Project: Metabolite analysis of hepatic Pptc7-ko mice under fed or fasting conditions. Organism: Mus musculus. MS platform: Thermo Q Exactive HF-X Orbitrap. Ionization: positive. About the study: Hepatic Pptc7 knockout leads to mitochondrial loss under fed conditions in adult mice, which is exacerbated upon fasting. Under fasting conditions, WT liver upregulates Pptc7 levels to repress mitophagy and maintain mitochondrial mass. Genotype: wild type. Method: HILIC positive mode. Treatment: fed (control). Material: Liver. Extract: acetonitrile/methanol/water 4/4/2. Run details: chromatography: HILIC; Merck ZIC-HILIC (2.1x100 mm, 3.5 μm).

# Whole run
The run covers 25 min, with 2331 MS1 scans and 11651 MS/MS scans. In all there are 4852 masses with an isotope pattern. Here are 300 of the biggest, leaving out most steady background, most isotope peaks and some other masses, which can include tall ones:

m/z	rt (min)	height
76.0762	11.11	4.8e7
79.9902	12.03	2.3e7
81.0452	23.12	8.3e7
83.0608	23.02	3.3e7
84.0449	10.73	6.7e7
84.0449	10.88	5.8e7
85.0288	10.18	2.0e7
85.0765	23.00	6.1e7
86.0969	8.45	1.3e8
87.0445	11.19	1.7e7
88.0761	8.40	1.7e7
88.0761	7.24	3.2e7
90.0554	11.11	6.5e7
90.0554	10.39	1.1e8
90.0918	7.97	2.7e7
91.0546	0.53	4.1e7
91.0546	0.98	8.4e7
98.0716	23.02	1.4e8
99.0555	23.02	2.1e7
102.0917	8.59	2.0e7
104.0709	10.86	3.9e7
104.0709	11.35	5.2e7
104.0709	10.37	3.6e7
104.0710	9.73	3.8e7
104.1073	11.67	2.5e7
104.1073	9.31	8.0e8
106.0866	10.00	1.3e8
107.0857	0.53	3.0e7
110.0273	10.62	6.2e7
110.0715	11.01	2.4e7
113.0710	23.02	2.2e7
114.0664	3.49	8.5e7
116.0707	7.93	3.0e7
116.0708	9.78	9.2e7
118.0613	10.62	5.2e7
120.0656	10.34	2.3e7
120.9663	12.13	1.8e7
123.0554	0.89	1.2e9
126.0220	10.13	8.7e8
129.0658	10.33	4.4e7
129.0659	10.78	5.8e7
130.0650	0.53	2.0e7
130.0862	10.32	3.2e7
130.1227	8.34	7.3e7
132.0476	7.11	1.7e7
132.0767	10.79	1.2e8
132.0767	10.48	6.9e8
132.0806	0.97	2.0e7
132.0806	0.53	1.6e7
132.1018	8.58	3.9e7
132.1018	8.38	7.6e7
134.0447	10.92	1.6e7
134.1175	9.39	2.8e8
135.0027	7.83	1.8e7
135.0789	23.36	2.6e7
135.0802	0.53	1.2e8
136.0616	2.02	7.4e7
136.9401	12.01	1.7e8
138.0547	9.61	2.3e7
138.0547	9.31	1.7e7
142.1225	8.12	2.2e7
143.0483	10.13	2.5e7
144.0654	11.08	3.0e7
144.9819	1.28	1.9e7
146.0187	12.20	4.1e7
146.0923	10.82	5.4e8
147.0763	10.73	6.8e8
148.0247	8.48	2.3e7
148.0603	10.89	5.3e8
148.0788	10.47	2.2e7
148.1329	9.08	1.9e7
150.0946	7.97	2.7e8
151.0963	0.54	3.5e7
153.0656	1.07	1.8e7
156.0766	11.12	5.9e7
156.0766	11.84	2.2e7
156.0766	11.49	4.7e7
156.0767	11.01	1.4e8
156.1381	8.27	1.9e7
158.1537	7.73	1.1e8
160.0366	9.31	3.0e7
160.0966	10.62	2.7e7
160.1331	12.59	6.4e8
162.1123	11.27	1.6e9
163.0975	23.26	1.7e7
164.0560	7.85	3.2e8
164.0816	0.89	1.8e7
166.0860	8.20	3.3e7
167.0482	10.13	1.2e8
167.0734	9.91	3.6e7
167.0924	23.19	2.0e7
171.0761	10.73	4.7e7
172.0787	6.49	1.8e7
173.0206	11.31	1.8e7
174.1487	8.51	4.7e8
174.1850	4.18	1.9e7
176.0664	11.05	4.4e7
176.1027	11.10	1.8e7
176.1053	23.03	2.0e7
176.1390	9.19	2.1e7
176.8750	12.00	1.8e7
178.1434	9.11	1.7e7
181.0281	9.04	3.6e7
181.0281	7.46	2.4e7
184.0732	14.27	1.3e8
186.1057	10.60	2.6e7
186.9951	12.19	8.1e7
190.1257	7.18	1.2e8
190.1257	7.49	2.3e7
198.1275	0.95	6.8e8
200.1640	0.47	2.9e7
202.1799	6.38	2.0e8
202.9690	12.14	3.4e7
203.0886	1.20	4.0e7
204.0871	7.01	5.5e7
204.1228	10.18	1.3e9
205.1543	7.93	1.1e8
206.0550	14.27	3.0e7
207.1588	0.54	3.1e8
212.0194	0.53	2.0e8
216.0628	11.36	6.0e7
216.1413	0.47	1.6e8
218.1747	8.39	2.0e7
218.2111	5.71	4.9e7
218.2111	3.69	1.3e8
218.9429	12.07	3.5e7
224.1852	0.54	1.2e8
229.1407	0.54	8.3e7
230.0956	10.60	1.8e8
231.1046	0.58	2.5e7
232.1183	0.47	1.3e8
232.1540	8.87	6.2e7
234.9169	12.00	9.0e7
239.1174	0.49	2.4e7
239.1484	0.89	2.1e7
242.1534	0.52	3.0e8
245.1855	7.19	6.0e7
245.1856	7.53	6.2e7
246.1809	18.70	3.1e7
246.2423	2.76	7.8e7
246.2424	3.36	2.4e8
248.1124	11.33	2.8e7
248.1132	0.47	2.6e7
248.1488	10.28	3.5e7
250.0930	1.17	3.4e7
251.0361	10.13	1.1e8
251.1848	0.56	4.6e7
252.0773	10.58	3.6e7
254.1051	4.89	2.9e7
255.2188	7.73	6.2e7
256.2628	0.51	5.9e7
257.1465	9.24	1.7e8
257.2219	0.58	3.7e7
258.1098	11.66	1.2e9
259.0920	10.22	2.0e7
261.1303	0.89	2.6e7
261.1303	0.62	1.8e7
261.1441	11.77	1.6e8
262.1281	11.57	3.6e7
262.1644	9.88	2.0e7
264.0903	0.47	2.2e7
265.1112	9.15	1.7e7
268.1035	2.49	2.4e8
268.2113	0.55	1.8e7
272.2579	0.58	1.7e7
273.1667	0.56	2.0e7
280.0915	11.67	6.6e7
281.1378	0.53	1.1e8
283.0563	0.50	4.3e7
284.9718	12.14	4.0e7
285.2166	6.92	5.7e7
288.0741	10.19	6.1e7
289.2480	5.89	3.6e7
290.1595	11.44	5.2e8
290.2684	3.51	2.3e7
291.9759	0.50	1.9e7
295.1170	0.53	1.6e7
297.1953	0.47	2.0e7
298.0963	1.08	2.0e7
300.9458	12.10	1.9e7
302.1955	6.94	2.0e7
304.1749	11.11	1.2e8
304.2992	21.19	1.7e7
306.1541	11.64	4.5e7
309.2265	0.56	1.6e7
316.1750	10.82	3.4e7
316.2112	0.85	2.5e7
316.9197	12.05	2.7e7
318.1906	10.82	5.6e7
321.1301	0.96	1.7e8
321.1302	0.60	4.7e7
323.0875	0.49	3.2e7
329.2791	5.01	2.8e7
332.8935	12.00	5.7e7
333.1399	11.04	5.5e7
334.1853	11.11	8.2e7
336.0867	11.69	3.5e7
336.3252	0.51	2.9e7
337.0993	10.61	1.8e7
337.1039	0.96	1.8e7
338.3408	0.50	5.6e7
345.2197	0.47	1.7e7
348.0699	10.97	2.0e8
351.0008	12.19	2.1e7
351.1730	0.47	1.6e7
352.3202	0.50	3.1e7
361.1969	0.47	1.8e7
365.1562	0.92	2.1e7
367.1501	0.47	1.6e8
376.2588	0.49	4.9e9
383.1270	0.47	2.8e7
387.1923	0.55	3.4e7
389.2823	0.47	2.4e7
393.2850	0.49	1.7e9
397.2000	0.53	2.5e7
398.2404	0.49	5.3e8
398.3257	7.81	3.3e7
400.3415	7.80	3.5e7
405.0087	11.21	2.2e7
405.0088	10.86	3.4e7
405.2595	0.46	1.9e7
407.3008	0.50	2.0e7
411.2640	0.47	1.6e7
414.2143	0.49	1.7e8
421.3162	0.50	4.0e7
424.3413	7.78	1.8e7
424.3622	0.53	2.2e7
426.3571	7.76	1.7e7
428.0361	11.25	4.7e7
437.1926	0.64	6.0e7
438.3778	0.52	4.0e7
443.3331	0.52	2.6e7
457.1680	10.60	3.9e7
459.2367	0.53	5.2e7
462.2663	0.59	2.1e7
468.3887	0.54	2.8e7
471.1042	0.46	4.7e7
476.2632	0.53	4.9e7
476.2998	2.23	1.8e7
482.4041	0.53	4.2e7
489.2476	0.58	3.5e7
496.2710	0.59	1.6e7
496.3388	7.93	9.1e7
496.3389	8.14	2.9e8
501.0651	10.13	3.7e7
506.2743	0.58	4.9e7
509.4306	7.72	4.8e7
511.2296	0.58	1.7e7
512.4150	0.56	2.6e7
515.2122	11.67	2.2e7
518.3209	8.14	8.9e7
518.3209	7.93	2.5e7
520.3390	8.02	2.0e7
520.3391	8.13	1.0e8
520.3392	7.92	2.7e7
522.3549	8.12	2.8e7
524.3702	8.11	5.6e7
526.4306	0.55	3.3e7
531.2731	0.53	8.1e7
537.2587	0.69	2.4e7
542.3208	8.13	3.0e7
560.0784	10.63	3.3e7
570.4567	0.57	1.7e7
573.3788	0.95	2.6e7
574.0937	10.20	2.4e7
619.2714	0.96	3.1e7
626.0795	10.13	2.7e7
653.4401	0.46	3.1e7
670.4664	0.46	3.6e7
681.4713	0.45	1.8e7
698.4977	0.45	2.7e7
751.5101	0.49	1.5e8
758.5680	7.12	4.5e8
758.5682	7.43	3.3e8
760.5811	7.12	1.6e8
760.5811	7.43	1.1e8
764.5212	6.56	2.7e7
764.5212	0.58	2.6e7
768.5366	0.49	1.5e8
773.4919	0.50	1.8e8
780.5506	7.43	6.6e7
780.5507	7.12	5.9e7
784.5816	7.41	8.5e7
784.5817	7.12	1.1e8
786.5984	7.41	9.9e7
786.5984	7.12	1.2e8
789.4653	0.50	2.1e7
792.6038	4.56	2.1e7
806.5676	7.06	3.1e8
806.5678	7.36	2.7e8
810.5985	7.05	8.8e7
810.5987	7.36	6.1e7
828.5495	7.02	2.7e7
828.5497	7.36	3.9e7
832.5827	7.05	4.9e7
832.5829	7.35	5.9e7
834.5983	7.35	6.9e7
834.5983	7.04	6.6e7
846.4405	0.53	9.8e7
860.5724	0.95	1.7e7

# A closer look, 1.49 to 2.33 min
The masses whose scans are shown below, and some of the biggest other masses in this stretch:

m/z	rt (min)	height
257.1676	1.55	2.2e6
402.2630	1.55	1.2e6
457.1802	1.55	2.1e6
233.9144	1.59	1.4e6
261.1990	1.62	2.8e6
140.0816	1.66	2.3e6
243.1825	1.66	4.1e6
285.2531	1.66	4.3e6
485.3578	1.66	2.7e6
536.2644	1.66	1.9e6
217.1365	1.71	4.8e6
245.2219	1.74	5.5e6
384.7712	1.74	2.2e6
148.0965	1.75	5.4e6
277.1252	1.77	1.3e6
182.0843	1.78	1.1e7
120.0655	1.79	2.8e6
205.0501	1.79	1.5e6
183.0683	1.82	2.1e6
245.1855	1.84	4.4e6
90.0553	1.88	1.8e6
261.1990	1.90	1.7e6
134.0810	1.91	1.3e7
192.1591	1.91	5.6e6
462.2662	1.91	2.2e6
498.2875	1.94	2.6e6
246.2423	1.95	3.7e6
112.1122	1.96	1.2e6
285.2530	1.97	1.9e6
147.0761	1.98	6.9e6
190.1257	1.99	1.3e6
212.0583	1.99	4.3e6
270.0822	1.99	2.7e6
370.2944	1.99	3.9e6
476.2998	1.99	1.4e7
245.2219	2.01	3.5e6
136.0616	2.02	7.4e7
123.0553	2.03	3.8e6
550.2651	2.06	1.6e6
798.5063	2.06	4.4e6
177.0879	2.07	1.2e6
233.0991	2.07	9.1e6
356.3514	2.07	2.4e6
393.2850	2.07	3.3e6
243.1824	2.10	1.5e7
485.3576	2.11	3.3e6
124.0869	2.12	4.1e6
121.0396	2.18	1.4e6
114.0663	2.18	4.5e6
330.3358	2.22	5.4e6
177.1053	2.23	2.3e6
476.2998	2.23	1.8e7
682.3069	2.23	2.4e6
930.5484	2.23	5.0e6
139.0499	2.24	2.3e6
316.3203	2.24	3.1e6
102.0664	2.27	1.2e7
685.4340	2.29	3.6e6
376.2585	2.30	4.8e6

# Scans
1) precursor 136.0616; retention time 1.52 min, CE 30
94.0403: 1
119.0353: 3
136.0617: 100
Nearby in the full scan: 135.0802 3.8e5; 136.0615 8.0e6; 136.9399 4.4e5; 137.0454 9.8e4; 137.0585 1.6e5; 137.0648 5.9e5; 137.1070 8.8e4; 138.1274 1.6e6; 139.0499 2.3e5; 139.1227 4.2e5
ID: Ion formula C5H6N5+; adduct and structure open. Confidence 1.00.
Peak assignments:
- 136.0617: C5H6N5+ precursor
- 119.0353: C5H3N4+ loss of NH3
- 94.0403: C4H4N3+ loss of CH2N2

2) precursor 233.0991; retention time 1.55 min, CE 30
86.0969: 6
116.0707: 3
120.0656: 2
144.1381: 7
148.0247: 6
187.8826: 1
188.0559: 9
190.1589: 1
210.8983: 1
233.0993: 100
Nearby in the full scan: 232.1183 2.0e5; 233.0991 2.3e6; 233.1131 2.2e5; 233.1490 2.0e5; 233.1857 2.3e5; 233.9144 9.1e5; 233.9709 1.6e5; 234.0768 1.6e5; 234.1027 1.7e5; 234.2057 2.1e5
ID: By mass alone: 116.0707 C5H10NO2+.

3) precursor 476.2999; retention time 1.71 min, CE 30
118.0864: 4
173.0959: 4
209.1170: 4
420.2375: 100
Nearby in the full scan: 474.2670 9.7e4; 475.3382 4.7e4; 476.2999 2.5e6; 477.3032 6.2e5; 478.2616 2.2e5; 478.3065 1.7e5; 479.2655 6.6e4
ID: Ion formula C27H42NO6+; adduct and structure open. Confidence 1.00. Likely class: Benzene and substituted derivatives.
Peak assignments:
- 420.2375: C23H34NO6+ loss of C4H8
- 209.1170: C12H17O3+
- 118.0864: C5H12NO2+

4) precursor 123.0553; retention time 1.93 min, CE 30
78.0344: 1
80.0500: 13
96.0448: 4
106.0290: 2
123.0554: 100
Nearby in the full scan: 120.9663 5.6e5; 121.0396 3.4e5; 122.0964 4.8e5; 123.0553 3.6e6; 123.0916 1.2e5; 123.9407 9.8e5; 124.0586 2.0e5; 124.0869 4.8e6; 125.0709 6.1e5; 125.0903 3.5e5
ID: [M+H]+ of C6H6N2O; probably Nicotinamide, NC(=O)c1cccnc1 or a near isomer. Confidence 0.72. Likely class: Pyridines and derivatives.
Structure candidates for C6H6N2O [M+H]+, most likely first:
- Nicotinamide, NC(=O)c1cccnc1, p=0.45
- none of these, p=0.55
Peak assignments:
- 123.0554: C6H7N2O+ precursor
- 106.0290: C6H4NO+ loss of NH3
- 96.0448: C5H6NO+ loss of HCN
- 80.0500: C5H6N+ loss of HNCO
- 78.0344: C5H4N+ loss of CH3NO

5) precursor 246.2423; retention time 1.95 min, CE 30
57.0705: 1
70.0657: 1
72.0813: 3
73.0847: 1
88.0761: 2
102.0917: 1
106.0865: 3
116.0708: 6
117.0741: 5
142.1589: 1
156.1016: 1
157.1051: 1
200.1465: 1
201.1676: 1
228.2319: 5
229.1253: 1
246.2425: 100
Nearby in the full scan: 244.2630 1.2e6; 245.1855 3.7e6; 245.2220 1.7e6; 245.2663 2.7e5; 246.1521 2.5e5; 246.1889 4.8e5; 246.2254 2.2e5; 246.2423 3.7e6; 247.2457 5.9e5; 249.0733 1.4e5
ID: Ion formula C14H32NO2+; adduct and structure open.

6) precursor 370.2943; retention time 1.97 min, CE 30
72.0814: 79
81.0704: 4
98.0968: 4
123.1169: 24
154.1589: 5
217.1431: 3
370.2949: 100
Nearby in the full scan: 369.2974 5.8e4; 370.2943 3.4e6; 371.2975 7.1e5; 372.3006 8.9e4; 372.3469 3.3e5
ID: C21H39NO4, seen as [M+H]+. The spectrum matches Methyl 1,2,2,6,6-pentamethyl-4-piperidinyl sebacate, COC(=O)CCCCCCCCC(=O)OC1CC(C)(C)N(C)C(C)(C)C1 (MSI level 2).
Peak assignments:
- 370.2949: C21H40NO4+ precursor
- 154.1589: C10H20N+ (piece *C1CC(C)(C)N(C)C(C)(C)C1)
- 123.1169: C9H15+
- 98.0968: C6H12N+
- 81.0704: C6H9+
- 72.0814: C4H10N+

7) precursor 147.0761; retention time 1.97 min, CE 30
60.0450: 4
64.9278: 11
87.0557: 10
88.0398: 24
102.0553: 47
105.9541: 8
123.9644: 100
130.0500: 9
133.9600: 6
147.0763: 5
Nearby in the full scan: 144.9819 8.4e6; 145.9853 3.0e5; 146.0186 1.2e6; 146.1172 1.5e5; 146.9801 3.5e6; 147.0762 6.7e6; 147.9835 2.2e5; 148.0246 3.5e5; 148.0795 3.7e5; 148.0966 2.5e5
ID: Tentatively Asparagine methyl ester, COC(=O)C(N)CC(N)=O (C5H10N2O3, [M+H]+).

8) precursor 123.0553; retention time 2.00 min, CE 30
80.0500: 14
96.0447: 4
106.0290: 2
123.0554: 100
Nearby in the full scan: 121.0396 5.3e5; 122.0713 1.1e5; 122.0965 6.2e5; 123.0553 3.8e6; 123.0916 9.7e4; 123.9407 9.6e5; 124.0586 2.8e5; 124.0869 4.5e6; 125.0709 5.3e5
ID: [M+H]+ of C6H6N2O; probably Nicotinamide, NC(=O)c1cccnc1 or a near isomer. Confidence 0.76. Likely class: Pyridines and derivatives.
Structure candidates for C6H6N2O [M+H]+, most likely first:
- Nicotinamide, NC(=O)c1cccnc1, p=0.46
- none of these, p=0.54
Peak assignments:
- 123.0554: C6H7N2O+ precursor
- 106.0290: C6H4NO+ loss of NH3
- 96.0447: C5H6NO+ loss of HCN
- 80.0500: C5H6N+ loss of HNCO

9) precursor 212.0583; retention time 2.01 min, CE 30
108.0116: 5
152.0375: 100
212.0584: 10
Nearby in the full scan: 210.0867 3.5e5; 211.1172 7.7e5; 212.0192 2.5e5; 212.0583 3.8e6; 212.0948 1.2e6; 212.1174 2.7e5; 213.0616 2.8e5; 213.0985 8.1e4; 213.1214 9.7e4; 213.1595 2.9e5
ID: Likely formula C6H13NO5S ([M+H]+, ion C6H14NO5S+). Confidence 1.00.
Structure candidates for C6H13NO5S [M+H]+, most likely first:
- 3-(2-sulfoethylamino)butanoic acid, CC(CC(=O)O)NCCS(=O)(=O)O, p=0.24
- none of these, p=0.76
Peak assignments:
- 212.0584: C6H14NO5S+ precursor
- 152.0375: C4H10NO3S+ loss of C2H4O2
- 108.0116: C2H6NO2S+ loss of C4H8O3

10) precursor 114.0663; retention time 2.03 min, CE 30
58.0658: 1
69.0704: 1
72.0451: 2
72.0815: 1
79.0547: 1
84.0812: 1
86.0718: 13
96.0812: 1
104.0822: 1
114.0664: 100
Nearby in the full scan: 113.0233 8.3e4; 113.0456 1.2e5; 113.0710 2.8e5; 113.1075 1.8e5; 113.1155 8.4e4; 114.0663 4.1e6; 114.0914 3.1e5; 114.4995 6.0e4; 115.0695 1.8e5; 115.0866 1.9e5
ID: [M+H]+ of C4H7N3O; a weak lead is Creatinine, CN1CC(=O)NC1=N or something close to it. Confidence 0.54. Likely class: Carboxylic acids and derivatives.
Structure candidates, most likely first:
- Creatinine, CN1CC(=O)NC1=N as [M+H]+, p=0.27
- Creatine, CN(CC(=O)O)C(=N)N as [M+H-H2O]+, p=0.07
- none of these, p=0.66
Peak assignments:
- 114.0664: C4H8N3O+ precursor
- 86.0718: C3H8N3+ loss of CO
- 72.0451: C3H6NO+ loss of CH2N2

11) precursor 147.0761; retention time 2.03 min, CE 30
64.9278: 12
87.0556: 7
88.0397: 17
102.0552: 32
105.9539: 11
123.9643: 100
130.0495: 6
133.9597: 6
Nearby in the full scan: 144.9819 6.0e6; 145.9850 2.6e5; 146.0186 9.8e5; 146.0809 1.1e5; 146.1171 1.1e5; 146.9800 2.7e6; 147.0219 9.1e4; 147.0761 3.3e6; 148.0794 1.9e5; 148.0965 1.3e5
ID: Tentatively Asparagine methyl ester, COC(=O)C(N)CC(N)=O (C5H10N2O3, [M+H]+). Some main peaks are unassigned, so the spectrum may be mixed.

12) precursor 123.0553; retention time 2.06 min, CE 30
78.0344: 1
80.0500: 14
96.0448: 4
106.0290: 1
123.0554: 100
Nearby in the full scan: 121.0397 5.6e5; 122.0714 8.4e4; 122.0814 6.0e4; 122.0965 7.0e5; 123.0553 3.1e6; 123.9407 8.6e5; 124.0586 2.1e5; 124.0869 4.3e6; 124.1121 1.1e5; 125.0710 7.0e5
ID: [M+H]+ of C6H6N2O; probably Nicotinamide, NC(=O)c1cccnc1 or a near isomer. Confidence 0.72. Likely class: Pyridines and derivatives.
Structure candidates for C6H6N2O [M+H]+, most likely first:
- Nicotinamide, NC(=O)c1cccnc1, p=0.45
- none of these, p=0.55
Peak assignments:
- 123.0554: C6H7N2O+ precursor
- 106.0290: C6H4NO+ loss of NH3
- 96.0448: C5H6NO+ loss of HCN
- 80.0500: C5H6N+ loss of HNCO
- 78.0344: C5H4N+ loss of CH3NO

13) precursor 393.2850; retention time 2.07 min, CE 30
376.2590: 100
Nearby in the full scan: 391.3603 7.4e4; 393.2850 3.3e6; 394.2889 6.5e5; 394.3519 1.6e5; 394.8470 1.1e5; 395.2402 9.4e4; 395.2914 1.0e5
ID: Ion formula probably C21H37N4O3+. This scan alone may not settle the call. Confidence 0.76.
Structure candidates for C21H33N3O3 [M+NH4]+, most likely first:
- CC(C)(C)C(=O)Nc1cc(NC(=O)C(C)(C)C)cc(NC(=O)C(C)(C)C)c1, p=0.28
- CC(C)(C)C(=O)Nc1ccc(NC(=O)C(C)(C)C)c(NC(=O)C(C)(C)C)c1, p=0.04
- CC(C)CC(=O)Nc1cc(NC(=O)C(C)(C)C)cc(NC(=O)C(C)(C)C)c1, p=0.03
- none of these, p=0.65
Peak assignments:
- 376.2590: C21H34N3O3+ loss of NH3

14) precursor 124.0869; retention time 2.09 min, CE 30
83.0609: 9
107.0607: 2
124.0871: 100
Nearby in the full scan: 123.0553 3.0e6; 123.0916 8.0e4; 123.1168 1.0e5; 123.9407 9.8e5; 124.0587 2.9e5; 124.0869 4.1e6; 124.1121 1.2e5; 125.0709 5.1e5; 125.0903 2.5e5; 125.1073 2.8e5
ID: Ion formula C6H10N3+; adduct and structure open. This scan alone may not settle the call. Confidence 0.98.
Peak assignments:
- 124.0871: C6H10N3+ precursor
- 107.0607: C6H7N2+ loss of NH3
- 83.0609: C4H7N2+ loss of C2H3N

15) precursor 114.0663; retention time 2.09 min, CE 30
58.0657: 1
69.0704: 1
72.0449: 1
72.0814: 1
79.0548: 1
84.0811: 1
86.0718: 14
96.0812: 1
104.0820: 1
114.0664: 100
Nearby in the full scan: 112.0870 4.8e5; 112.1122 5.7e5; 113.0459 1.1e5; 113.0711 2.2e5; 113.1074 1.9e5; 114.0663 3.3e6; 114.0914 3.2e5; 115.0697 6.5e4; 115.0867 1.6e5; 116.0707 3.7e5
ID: [M+H]+ of C4H7N3O; a weak lead is Creatinine, CN1CC(=O)NC1=N or something close to it. Confidence 0.54. Likely class: Carboxylic acids and derivatives.
Structure candidates, most likely first:
- Creatinine, CN1CC(=O)NC1=N as [M+H]+, p=0.27
- Creatine, CN(CC(=O)O)C(=N)N as [M+H-H2O]+, p=0.07
- none of these, p=0.66
Peak assignments:
- 114.0664: C4H8N3O+ precursor
- 86.0718: C3H8N3+ loss of CO
- 72.0449: C3H6NO+ loss of CH2N2
- 58.0657: C3H8N+ loss of CN2O

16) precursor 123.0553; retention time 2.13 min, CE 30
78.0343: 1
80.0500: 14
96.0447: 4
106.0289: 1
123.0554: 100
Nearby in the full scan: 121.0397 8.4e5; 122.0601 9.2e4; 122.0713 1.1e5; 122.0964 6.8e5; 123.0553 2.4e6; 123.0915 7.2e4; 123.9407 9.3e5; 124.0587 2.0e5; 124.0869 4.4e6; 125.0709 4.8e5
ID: [M+H]+ of C6H6N2O; probably Nicotinamide, NC(=O)c1cccnc1 or a near isomer. Confidence 0.73.
Structure candidates for C6H6N2O [M+H]+, most likely first:
- Nicotinamide, NC(=O)c1cccnc1, p=0.45
- none of these, p=0.55
Peak assignments:
- 123.0554: C6H7N2O+ precursor
- 106.0289: C6H4NO+ loss of NH3
- 96.0447: C5H6NO+ loss of HCN
- 80.0500: C5H6N+ loss of HNCO
- 78.0343: C5H4N+ loss of CH3NO

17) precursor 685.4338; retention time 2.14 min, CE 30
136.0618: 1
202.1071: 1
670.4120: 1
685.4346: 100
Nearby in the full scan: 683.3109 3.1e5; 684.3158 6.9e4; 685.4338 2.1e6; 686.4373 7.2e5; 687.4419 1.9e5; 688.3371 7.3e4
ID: Ion formula C42H63NaO4P+; adduct and structure open. This ion alone may not settle the call.

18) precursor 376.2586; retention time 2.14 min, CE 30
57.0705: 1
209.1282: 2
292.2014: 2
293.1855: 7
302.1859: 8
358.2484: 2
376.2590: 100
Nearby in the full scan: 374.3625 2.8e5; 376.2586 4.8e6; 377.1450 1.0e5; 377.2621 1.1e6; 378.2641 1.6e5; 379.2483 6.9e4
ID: [M+H]+ of C21H33N3O3, probably CC(C)(C)C(=O)Nc1cc(NC(=O)C(C)(C)C)cc(NC(=O)C(C)(C)C)c1. Confidence 0.76. Likely class: Benzene and substituted derivatives.
Structure candidates for C21H33N3O3 [M+H]+, most likely first:
- CC(C)(C)C(=O)Nc1cc(NC(=O)C(C)(C)C)cc(NC(=O)C(C)(C)C)c1, p=0.76
- none of these, p=0.24
Peak assignments:
- 376.2590: C21H34N3O3+ precursor
- 358.2484: C21H32N3O2+ loss of H2O
- 302.1859: C17H24N3O2+ loss of C4H10O
- 293.1855: C16H25N2O3+ loss of C5H9N
- 292.2014: C16H26N3O2+ (piece *Nc1cc(NC(=O)C(C)(C)C)cc(NC(=O)C(C)(C)C)c1)
- 209.1282: C11H17N2O2+ loss of C10H17NO
- 57.0705: C4H9+ (piece *C(C)(C)C)

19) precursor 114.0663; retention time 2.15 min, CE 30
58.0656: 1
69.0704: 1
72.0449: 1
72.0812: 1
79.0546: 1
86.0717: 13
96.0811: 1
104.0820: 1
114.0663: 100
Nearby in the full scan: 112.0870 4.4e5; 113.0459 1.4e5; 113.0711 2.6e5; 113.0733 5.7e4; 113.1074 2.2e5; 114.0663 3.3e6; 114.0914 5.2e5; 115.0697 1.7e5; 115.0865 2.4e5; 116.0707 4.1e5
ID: [M+H]+ of C4H7N3O; a weak lead is Creatinine, CN1CC(=O)NC1=N or something close to it. Confidence 0.54. Likely class: Carboxylic acids and derivatives.
Structure candidates, most likely first:
- Creatinine, CN1CC(=O)NC1=N as [M+H]+, p=0.27
- Creatine, CN(CC(=O)O)C(=N)N as [M+H-H2O]+, p=0.07
- none of these, p=0.66
Peak assignments:
- 114.0663: C4H8N3O+ precursor
- 86.0717: C3H8N3+ loss of CO
- 72.0449: C3H6NO+ loss of CH2N2
- 58.0656: C3H8N+ loss of CN2O

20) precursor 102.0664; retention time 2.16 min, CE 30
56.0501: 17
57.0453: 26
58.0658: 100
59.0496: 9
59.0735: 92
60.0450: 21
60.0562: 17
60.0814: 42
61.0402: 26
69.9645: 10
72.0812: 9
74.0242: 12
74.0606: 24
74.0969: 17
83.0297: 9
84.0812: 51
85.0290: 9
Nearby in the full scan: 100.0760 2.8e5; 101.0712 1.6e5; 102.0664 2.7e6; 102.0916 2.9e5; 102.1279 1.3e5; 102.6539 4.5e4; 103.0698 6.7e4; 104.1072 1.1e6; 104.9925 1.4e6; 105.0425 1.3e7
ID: Mass differences fit C2H2O to 60.0562, CH3NO to 57.0453. By mass alone: 59.0496 C3H7O+.

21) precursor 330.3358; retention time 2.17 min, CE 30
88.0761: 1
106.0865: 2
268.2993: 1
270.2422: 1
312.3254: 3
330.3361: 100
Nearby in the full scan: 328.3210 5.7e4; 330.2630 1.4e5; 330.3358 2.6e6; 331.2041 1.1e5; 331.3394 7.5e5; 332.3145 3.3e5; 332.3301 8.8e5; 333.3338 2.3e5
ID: Ion formula C20H44NO2+; adduct and structure open.

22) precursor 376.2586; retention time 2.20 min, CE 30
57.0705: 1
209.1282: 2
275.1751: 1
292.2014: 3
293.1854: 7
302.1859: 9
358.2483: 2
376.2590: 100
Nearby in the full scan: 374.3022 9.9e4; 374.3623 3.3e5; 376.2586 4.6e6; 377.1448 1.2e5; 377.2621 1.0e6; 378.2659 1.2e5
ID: [M+H]+ of C21H33N3O3, probably CC(C)(C)C(=O)Nc1cc(NC(=O)C(C)(C)C)cc(NC(=O)C(C)(C)C)c1. Confidence 0.76. Likely class: Benzene and substituted derivatives.
Structure candidates for C21H33N3O3 [M+H]+, most likely first:
- CC(C)(C)C(=O)Nc1cc(NC(=O)C(C)(C)C)cc(NC(=O)C(C)(C)C)c1, p=0.76
- none of these, p=0.24
Peak assignments:
- 376.2590: C21H34N3O3+ precursor
- 358.2483: C21H32N3O2+ loss of H2O
- 302.1859: C17H24N3O2+ loss of C4H10O
- 293.1854: C16H25N2O3+ loss of C5H9N
- 292.2014: C16H26N3O2+ (piece *Nc1cc(NC(=O)C(C)(C)C)cc(NC(=O)C(C)(C)C)c1)
- 275.1751: C16H23N2O2+ (piece *c1cc(NC(=O)C(C)(C)C)cc(NC(=O)C(C)(C)C)c1)
- 209.1282: C11H17N2O2+ loss of C10H17NO
- 57.0705: C4H9+ (piece *C(C)(C)C)

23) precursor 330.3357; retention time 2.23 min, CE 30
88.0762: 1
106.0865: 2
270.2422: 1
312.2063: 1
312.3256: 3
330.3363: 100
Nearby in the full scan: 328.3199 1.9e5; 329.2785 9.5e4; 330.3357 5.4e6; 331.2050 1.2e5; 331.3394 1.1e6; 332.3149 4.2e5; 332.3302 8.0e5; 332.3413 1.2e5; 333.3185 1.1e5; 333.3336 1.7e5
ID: Ion formula C20H44NO2+; adduct and structure open. Confidence 0.99.
Peak assignments:
- 330.3363: C20H44NO2+ precursor
- 312.3256: C20H42NO+ loss of H2O
- 106.0865: C4H12NO2+
- 88.0762: C4H10NO+

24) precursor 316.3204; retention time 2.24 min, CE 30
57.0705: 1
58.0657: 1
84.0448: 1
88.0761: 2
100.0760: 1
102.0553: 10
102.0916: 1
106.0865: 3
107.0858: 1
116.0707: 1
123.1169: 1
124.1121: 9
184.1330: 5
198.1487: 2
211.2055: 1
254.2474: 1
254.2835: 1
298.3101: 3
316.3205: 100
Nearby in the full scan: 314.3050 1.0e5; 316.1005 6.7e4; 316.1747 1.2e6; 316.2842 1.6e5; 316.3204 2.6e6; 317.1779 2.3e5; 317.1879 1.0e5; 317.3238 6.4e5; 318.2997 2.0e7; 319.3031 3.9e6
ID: Ion formula C19H42NO2+; adduct and structure open.

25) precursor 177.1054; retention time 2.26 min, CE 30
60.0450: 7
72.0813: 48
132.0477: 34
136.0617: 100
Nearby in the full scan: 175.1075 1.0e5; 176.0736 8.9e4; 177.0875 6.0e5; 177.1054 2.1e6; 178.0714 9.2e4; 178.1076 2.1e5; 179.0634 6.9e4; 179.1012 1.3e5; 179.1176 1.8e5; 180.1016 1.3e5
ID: Mass differences fit C2H7N to 132.0477.

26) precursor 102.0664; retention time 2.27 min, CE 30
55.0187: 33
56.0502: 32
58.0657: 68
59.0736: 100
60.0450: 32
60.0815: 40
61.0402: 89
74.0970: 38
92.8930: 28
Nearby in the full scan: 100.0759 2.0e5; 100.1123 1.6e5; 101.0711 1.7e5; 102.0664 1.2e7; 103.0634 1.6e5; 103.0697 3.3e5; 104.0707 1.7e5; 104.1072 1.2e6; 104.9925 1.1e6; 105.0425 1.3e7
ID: Ion formula probably C3H8N3O+. The call may need more than this one scan.

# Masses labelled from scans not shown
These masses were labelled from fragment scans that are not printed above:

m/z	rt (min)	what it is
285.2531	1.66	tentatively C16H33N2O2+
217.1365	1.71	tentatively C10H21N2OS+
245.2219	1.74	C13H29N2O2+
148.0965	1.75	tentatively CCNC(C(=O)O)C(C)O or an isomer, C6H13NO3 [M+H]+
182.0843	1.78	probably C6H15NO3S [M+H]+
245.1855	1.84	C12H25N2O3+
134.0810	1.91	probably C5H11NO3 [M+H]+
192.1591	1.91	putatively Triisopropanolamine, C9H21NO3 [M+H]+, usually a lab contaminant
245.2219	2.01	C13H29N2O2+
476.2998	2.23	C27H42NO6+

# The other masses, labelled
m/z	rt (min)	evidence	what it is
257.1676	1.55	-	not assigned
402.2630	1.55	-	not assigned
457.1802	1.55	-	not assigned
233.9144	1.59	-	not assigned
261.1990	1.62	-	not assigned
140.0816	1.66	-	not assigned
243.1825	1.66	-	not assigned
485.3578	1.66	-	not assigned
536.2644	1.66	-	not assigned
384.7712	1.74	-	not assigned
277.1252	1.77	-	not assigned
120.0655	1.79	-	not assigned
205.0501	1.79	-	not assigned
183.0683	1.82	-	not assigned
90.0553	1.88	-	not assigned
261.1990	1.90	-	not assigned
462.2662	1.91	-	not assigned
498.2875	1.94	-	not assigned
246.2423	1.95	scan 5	probably C14H32NO2+
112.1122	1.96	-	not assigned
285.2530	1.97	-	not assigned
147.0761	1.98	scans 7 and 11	tentatively Asparagine methyl ester, C5H10N2O3 [M+H]+
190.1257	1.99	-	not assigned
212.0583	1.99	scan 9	probably C6H13NO5S [M+H]+
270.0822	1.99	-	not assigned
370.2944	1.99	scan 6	putatively Methyl 1,2,2,6,6-pentamethyl-4-piperidinyl sebacate, C21H39NO4 [M+H]+, usually a lab contaminant
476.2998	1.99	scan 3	C27H42NO6+
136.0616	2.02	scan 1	C5H6N5+
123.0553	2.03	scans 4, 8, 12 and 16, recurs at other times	likely Nicotinamide or an isomer, C6H6N2O [M+H]+ (perhaps background, or a peak's tail)
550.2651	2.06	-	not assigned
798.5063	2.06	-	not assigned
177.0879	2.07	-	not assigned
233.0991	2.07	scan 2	not assigned
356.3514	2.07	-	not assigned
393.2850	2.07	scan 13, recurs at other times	tentatively C21H37N4O3+ (perhaps background, or a peak's tail)
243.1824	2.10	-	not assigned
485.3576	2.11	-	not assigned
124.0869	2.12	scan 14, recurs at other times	probably C6H10N3+ (perhaps background, or a peak's tail)
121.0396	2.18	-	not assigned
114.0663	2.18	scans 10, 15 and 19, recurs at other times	tentatively Creatinine or an isomer, C4H7N3O [M+H]+ (perhaps background, or a peak's tail)
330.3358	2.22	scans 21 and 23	probably C20H44NO2+
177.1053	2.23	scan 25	not assigned
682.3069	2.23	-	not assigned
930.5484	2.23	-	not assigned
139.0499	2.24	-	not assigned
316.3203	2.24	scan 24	probably C19H42NO2+
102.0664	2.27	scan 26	tentatively C3H8N3O+
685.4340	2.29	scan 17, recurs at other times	probably C42H63NaO4P+ (perhaps background, or a peak's tail)
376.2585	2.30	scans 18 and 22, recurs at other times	likely CC(C)(C)C(=O)Nc1cc(NC(=O)C(C)(C)C)cc(NC(=O)C(C)(C)C)c1, C21H33N3O3 [M+H]+, usually a lab contaminant (perhaps background, or a peak's tail)